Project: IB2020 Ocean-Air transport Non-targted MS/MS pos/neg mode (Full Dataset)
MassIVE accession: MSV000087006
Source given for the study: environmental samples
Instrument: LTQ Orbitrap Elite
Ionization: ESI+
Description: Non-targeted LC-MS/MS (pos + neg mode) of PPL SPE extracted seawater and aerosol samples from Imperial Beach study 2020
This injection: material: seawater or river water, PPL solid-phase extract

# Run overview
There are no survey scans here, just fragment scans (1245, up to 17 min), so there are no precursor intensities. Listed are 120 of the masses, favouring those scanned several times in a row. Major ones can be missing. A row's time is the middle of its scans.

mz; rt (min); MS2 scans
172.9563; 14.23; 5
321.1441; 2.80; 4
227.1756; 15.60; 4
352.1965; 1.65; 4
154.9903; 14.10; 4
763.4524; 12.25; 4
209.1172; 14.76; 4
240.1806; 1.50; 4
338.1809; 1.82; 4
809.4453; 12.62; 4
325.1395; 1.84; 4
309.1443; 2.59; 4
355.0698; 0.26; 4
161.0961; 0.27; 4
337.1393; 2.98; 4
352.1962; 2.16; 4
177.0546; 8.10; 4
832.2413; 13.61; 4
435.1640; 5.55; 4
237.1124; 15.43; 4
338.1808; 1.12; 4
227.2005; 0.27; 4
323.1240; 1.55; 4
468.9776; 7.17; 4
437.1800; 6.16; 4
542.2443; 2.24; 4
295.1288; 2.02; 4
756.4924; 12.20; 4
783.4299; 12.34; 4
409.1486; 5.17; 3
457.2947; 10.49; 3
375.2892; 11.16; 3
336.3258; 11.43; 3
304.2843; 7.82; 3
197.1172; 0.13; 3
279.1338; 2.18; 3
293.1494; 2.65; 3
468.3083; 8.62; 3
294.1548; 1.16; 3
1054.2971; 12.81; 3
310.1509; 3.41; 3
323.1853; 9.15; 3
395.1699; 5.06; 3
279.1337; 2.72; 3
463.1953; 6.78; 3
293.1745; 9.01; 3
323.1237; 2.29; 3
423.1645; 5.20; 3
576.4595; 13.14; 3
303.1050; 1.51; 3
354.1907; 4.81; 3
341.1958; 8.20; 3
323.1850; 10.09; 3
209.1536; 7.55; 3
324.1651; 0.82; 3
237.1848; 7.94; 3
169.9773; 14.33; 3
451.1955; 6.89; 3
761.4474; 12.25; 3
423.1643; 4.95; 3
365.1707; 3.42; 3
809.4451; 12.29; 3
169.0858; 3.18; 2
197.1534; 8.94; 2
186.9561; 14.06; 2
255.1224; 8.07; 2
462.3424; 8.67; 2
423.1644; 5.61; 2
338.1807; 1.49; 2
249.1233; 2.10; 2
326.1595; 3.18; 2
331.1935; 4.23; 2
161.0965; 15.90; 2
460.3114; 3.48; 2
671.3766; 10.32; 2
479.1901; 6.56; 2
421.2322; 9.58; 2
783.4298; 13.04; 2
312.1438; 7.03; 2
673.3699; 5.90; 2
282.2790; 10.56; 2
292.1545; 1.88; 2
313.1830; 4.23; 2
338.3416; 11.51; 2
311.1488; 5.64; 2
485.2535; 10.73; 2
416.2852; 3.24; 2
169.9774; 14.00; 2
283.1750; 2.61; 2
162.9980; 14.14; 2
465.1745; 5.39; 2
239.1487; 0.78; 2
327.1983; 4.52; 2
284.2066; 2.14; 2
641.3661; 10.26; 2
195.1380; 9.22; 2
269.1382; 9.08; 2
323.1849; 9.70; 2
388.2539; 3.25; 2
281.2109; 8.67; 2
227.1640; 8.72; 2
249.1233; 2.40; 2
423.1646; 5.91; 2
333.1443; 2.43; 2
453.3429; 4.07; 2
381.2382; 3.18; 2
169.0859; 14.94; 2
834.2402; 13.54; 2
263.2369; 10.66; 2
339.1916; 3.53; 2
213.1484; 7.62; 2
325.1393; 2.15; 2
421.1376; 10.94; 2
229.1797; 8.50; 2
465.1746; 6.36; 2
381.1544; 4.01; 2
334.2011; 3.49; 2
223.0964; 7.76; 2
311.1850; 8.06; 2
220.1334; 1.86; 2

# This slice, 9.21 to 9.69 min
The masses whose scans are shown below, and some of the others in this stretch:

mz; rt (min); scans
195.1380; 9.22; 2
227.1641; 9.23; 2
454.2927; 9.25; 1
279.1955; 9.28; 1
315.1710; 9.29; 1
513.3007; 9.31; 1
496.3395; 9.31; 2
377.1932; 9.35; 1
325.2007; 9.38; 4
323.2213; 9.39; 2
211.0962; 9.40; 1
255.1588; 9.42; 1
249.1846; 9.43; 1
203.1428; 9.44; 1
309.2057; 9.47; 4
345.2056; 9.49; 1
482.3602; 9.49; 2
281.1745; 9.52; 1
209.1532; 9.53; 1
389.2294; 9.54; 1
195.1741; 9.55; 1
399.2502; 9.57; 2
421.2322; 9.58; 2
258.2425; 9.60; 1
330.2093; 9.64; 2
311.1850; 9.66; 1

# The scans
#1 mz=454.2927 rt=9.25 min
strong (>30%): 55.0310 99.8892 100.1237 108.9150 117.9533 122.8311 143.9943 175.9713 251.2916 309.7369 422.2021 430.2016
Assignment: Ion formula probably C21H45NO7P+.

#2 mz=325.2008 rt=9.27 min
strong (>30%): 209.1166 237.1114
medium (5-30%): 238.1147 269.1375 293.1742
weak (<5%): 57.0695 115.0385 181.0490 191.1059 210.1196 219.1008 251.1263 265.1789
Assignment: Likely formula C18H28O5 ([M+H]+, ion C18H29O5+).
Peak formulas, by exact mass: 209.1166 C12H17O3+ (C6H12O2 lost); 237.1114 C13H17O4+ (C5H12O lost); 269.1375 C14H21O5+ (C4H8 lost); 293.1742 C17H25O4+ (CH4O lost)

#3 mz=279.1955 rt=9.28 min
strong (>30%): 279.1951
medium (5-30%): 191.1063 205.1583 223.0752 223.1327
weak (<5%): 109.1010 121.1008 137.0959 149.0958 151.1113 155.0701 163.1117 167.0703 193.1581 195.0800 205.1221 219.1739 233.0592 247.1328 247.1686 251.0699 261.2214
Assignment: Ion formula C17H27O3+; adduct and structure open.
Peak formulas, by exact mass: 109.1010 C8H13+ (C9H14O3 lost); 121.1008 C9H13+ (C8H14O3 lost); 137.0959 C9H13O+ (C8H14O2 lost); 149.0958 C10H13O+ (C7H14O2 lost); 151.1113 C10H15O+ (C7H12O2 lost); 155.0701 C8H11O3+ (C9H16 lost); 163.1117 C11H15O+ (C6H12O2 lost); 167.0703 C9H11O3+ (C8H16 lost); 191.1063 C12H15O2+ (C5H12O lost); 193.1581 C13H21O+ (C4H6O2 lost); 205.1221 C13H17O2+ (C4H10O lost); 205.1583 C14H21O+ (C3H6O2 lost); 219.1739 C15H23O+ (C2H4O2 lost); 223.1327 C13H19O3+ (C4H8 lost); 247.1686 C16H23O2+ (CH4O lost); 279.1951 C17H27O3+ precursor

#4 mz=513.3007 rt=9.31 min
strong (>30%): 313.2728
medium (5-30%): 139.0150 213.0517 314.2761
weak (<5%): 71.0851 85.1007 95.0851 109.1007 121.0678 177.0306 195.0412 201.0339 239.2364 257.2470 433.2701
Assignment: Tentative formulas, best first: C29H46NaO4S+ 0.15.

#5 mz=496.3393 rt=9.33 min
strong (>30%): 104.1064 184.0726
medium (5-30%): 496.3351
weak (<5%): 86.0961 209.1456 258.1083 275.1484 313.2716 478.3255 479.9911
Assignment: lysophosphatidylcholine; LPC 16:0; C24H50NO7P; [M+H]+.
Peak formulas, by exact mass: 104.1064 C5H14NO+; 184.0726 C5H15NO4P+; 496.3351 C24H51NO7P+ precursor

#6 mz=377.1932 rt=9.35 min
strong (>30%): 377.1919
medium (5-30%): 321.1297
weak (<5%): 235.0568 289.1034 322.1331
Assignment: Ion formula C19H30NaO6+; adduct and structure open.
Peak formulas, by exact mass: 235.0568 C10H12NaO5+ (C9H18O lost); 289.1034 C14H18NaO5+ (C5H12O lost); 321.1297 C15H22NaO6+ (C4H8 lost); 377.1919 C19H30NaO6+ precursor

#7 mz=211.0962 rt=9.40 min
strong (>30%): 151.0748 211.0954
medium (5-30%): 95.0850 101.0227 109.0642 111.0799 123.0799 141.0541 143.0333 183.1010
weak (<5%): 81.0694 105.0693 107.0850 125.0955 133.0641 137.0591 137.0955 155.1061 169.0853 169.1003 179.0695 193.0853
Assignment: Ion formula C11H15O4+; adduct and structure open.
Peak formulas, by exact mass: 95.0850 C7H11+ (C4H4O4 lost); 101.0227 C4H5O3+ (C7H10O lost); 109.0642 C7H9O+ (C4H6O3 lost); 111.0799 C7H11O+ (C4H4O3 lost); 123.0799 C8H11O+ (C3H4O3 lost); 125.0955 C8H13O+ (C3H2O3 lost); 137.0591 C8H9O2+ (C3H6O2 lost); 137.0955 C9H13O+ (C2H2O3 lost); 141.0541 C7H9O3+ (C4H6O lost); 143.0333 C6H7O4+ (C5H8 lost); 151.0748 C9H11O2+ (C2H4O2 lost); 169.0853 C9H13O3+ (C2H2O lost); 183.1010 C10H15O3+ (CO lost); 211.0954 C11H15O4+ precursor

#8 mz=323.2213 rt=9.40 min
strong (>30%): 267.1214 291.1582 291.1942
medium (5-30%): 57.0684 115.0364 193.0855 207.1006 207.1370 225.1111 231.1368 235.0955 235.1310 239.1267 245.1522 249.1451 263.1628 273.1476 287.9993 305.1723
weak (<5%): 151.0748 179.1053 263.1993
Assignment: Ion formula probably C19H31O4+. A better scan would help confirm this.

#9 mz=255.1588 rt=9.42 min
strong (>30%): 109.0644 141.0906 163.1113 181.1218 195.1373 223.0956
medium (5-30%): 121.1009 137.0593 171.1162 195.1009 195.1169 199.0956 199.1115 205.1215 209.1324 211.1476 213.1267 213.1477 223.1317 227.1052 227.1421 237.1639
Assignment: Ion formula C14H23O4+; adduct and structure open.
Peak formulas, by exact mass: 109.0644 C7H9O+ (C7H14O3 lost); 121.1009 C9H13+ (C5H10O4 lost); 137.0593 C8H9O2+ (C6H14O2 lost); 141.0906 C8H13O2+ (C6H10O2 lost); 163.1113 C11H15O+ (C3H8O3 lost); 171.1162 C13H15+; 181.1218 C11H17O2+ (C3H6O2 lost); 195.1009 C11H15O3+ (C3H8O lost); 195.1373 C12H19O2+ (C2H4O2 lost); 199.0956 C10H15O4+ (C4H8 lost); 205.1215 C13H17O2+; 213.1477 C12H21O3+ (C2H2O lost); 223.1317 C13H19O3+ (CH4O lost)

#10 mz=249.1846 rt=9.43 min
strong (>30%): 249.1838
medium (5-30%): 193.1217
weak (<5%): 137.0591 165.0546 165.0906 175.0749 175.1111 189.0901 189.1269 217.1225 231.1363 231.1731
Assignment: Ion formula C16H25O2+; adduct and structure open.
Peak formulas, by exact mass: 189.1269 C13H17O+ (C3H8O lost); 193.1217 C12H17O2+ (C4H8 lost); 249.1838 C16H25O2+ precursor

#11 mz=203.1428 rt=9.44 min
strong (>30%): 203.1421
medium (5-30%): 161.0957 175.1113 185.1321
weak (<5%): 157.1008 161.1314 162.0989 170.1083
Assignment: Ion formula C14H19O+; adduct and structure open.
Peak formulas, by exact mass: 161.0957 C11H13O+ (C3H6 lost); 175.1113 C12H15O+ (C2H4 lost); 185.1321 C14H17+ (H2O lost); 203.1421 C14H19O+ precursor

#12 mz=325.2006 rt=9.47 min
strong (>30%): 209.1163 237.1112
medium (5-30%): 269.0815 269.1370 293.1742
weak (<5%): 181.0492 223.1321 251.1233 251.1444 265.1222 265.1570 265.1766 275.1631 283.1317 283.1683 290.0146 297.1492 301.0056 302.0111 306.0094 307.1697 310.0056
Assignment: Likely formula C18H28O5 ([M+H]+, ion C18H29O5+).
Peak formulas, by exact mass: 209.1163 C12H17O3+ (C6H12O2 lost); 237.1112 C13H17O4+ (C5H12O lost); 269.1370 C14H21O5+ (C4H8 lost); 293.1742 C17H25O4+ (CH4O lost)

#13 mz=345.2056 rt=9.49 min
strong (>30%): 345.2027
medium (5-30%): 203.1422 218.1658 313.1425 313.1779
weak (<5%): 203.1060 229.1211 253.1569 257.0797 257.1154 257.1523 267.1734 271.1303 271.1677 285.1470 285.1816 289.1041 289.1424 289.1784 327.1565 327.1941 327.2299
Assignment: Ion formula C21H29O4+; adduct and structure open.
Peak formulas, by exact mass: 203.1060 C13H15O2+ (C8H14O2 lost); 203.1422 C14H19O+ (C7H10O3 lost); 218.1658 C15H22O+•; 229.1211 C15H17O2+ (C6H12O2 lost); 253.1569 C18H21O+ (C3H8O3 lost); 257.1154 C16H17O3+ (C5H12O lost); 257.1523 C17H21O2+ (C4H8O2 lost); 267.1734 C19H23O+ (C2H6O3 lost); 271.1677 C18H23O2+ (C3H6O2 lost); 285.1470 C18H21O3+ (C3H8O lost); 289.1424 C17H21O4+ (C4H8 lost); 289.1784 C18H25O3+ (C3H4O lost); 313.1779 C20H25O3+ (CH4O lost); 327.1941 C21H27O3+ (H2O lost); 345.2027 C21H29O4+ precursor

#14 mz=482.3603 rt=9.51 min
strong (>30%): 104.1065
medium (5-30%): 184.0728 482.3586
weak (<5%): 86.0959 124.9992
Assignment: Likely the lipid LPC O-16:0 (C24H52NO6P, [M+H]+).
Peak formulas, by exact mass: 86.0959 C5H12N+; 104.1065 C5H14NO+; 184.0728 C5H15NO4P+; 482.3586 C24H53NO6P+ precursor

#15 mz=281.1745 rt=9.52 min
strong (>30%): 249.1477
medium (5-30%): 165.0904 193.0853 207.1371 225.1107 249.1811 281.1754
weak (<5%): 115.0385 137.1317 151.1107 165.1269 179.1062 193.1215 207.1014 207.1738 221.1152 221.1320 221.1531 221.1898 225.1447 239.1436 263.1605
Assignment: Ion formula C16H25O4+; adduct and structure open.
Peak formulas, by exact mass: 115.0385 C5H7O3+ (C11H18O lost); 165.0904 C10H13O2+ (C6H12O2 lost); 193.0853 C11H13O3+ (C5H12O lost); 207.1371 C13H19O2+ (C3H6O2 lost); 207.1738 C14H23O+ (C2H2O3 lost); 225.1107 C12H17O4+ (C4H8 lost); 249.1477 C15H21O3+ (CH4O lost); 281.1754 C16H25O4+ precursor

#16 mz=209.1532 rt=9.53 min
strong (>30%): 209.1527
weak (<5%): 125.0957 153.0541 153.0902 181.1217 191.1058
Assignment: Likely formula C13H20O2 ([M+H]+, ion C13H21O2+).
Peak formulas, by exact mass: 125.0957 C8H13O+ (C5H8O lost); 153.0902 C9H13O2+ (C4H8 lost); 181.1217 C11H17O2+ (C2H4 lost); 209.1527 C13H21O2+ precursor

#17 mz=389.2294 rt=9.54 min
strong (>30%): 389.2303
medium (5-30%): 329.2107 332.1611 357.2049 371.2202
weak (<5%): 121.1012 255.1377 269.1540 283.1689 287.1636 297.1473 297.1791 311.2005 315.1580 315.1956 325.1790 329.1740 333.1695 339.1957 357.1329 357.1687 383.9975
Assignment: Ion formula probably C21H34NaO5+. A better scan would help confirm this.

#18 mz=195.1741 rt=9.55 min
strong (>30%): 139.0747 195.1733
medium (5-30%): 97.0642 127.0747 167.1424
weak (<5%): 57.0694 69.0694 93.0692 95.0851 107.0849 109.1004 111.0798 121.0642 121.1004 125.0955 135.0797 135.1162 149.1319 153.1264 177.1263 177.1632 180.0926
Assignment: Likely formula C13H22O ([M+H]+, ion C13H23O+).

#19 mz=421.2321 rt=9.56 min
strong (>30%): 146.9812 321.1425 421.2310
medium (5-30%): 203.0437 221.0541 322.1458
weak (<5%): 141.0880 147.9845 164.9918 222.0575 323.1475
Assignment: Likely formula C18H39O7P ([M+Na]+, ion C18H39NaO7P+). Likely class: Organic phosphoric acids and derivatives.
Peak formulas, by exact mass: 146.9812 C2H5NaO4P+; 203.0437 C6H13NaO4P+; 221.0541 C6H15NaO5P+; 321.1425 C12H27NaO6P+ (C6H12O lost); 421.2310 C18H39NaO7P+ precursor
Structure candidates for C18H39O7P [M+Na]+, most likely first: Tri(butoxyethyl)phosphate, CCCCOCCOP(=O)(OCCOCCCC)OCCOCCCC, p=0.17; none of these, p=0.83

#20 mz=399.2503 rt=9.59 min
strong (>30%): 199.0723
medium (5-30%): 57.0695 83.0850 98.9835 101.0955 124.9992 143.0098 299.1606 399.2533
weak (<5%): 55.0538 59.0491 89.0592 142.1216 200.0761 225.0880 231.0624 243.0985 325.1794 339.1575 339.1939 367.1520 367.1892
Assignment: Comes out with scan 19, and together they fit one molecule, C18H39O7P, as [M+Na]+ there and [M+H]+ here. Tri(butoxyethyl)phosphate, C18H39O7P, [M+H]+, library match (level 2). SMILES CCCCOCCOP(=O)(OCCOCCCC)OCCOCCCC.
Peak formulas, by exact mass: 57.0695 C4H9+; 59.0491 C3H7O+; 83.0850 C6H11+; 98.9835 H4O4P+; 101.0955 C6H13O+; 124.9992 C2H6O4P+; 143.0098 C2H8O5P+; 199.0723 C6H16O5P+; 225.0880 C8H18O5P+ (C10H22O2 lost); 243.0985 C8H20O6P+ (C10H20O lost); 299.1606 C12H28O6P+ (C6H12O lost); 399.2533 C18H40O7P+ precursor

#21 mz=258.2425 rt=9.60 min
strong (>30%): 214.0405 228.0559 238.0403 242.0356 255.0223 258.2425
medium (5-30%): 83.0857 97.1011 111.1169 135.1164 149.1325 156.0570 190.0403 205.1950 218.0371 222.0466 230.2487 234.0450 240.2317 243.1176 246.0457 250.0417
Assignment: Ion formula probably C15H32NO2+.

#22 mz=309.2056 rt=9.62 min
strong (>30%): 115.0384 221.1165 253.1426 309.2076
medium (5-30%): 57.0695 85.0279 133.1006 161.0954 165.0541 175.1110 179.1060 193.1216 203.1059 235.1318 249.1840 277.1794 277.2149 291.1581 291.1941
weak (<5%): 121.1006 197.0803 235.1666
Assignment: Ion formula C18H29O4+; adduct and structure open.
Peak formulas, by exact mass: 57.0695 C4H9+; 85.0279 C4H5O2+; 115.0384 C5H7O3+ (C13H22O lost); 133.1006 C10H13+ (C8H16O4 lost); 161.0954 C11H13O+ (C7H16O3 lost); 165.0541 C9H9O3+ (C9H20O lost); 175.1110 C12H15O+ (C6H14O3 lost); 179.1060 C11H15O2+ (C7H14O2 lost); 193.1216 C12H17O2+ (C6H12O2 lost); 221.1165 C13H17O3+ (C5H12O lost); 235.1318 C14H19O3+ (C4H10O lost); 249.1840 C16H25O2+ (C2H4O2 lost); 253.1426 C14H21O4+ (C4H8 lost); 277.1794 C17H25O3+ (CH4O lost); 291.1941 C18H27O3+ (H2O lost); 309.2076 C18H29O4+ precursor

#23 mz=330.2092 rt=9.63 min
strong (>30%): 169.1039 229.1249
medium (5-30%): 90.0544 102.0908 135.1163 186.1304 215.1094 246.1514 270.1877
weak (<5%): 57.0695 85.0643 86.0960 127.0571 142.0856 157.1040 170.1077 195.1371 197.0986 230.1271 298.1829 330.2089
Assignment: Likely formula C17H31NO3S ([M+H]+, ion C17H32NO3S+). Likely class: Carboxylic acids and derivatives.
Peak formulas, by exact mass: 57.0695 C4H9+; 90.0544 C3H8NO2+; 102.0908 C5H12NO+; 135.1163 C10H15+ (C7H17NO3S lost); 169.1039 C10H17S+ (C7H15NO3 lost); 186.1304 C10H20NS+ (C7H12O3 lost); 215.1094 C11H19O2S+ (C6H13NO lost); 229.1249 C12H21O2S+ (C5H11NO lost); 246.1514 C12H24NO2S+ (C5H8O lost); 270.1877 C15H28NOS+ (C2H4O2 lost); 330.2089 C17H32NO3S+ precursor

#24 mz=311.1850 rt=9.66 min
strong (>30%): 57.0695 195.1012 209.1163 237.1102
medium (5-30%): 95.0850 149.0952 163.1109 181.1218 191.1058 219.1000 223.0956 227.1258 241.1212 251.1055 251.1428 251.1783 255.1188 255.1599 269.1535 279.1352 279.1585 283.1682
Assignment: Ion formula probably C17H27O5+.
Peak formulas, by exact mass: 57.0695 C4H9+; 95.0850 C7H11+; 149.0952 C10H13O+ (C7H14O4 lost); 163.1109 C11H15O+ (C6H12O4 lost); 181.1218 C11H17O2+ (C6H10O3 lost); 191.1058 C12H15O2+ (C5H12O3 lost); 195.1012 C11H15O3+ (C6H12O2 lost); 209.1163 C12H17O3+ (C5H10O2 lost); 223.0956 C12H15O4+ (C5H12O lost); 237.1102 C13H17O4+ (C4H10O lost); 241.1212 C16H17O2+; 279.1585 C16H23O4+ (CH4O lost)

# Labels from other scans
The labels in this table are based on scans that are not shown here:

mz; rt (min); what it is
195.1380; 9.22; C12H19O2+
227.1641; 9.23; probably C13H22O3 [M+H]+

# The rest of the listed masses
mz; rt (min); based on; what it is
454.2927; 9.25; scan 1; tentatively C21H45NO7P+
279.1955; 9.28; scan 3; C17H27O3+
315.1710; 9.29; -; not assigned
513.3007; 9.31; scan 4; not assigned
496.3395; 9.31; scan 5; LPC 16:0, C24H50NO7P [M+H]+
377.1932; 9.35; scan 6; C19H30NaO6+
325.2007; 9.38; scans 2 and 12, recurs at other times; probably C18H28O5 [M+H]+ (perhaps background, or a peak's tail)
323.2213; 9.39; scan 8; tentatively C19H31O4+
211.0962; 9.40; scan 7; C11H15O4+
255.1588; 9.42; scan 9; C14H23O4+
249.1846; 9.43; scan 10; C16H25O2+
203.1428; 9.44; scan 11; C14H19O+
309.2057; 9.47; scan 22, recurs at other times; C18H29O4+ (perhaps background, or a peak's tail)
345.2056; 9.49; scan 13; C21H29O4+
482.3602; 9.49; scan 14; likely LPC O-16:0, C24H52NO6P [M+H]+
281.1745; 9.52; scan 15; C16H25O4+
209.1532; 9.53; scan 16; probably C13H20O2 [M+H]+
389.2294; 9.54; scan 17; tentatively C21H34NaO5+
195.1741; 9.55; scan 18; probably C13H22O [M+H]+
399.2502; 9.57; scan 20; putatively Tri(butoxyethyl)phosphate, C18H39O7P [M+H]+, usually a lab contaminant
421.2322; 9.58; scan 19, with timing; probably [M+Na]+ of the molecule that gives 399.2502 (putatively Tri(butoxyethyl)phosphate), usually a lab contaminant
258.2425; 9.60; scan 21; tentatively C15H32NO2+
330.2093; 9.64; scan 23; probably C17H31NO3S [M+H]+
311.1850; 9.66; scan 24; tentatively C17H27O5+

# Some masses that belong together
- At 9.57 min, 2 masses probably come from one molecule, putatively Tri(butoxyethyl)phosphate (C18H39O7P), usually a lab contaminant: 399.2502 [M+H]+ and 421.2322 [M+Na]+.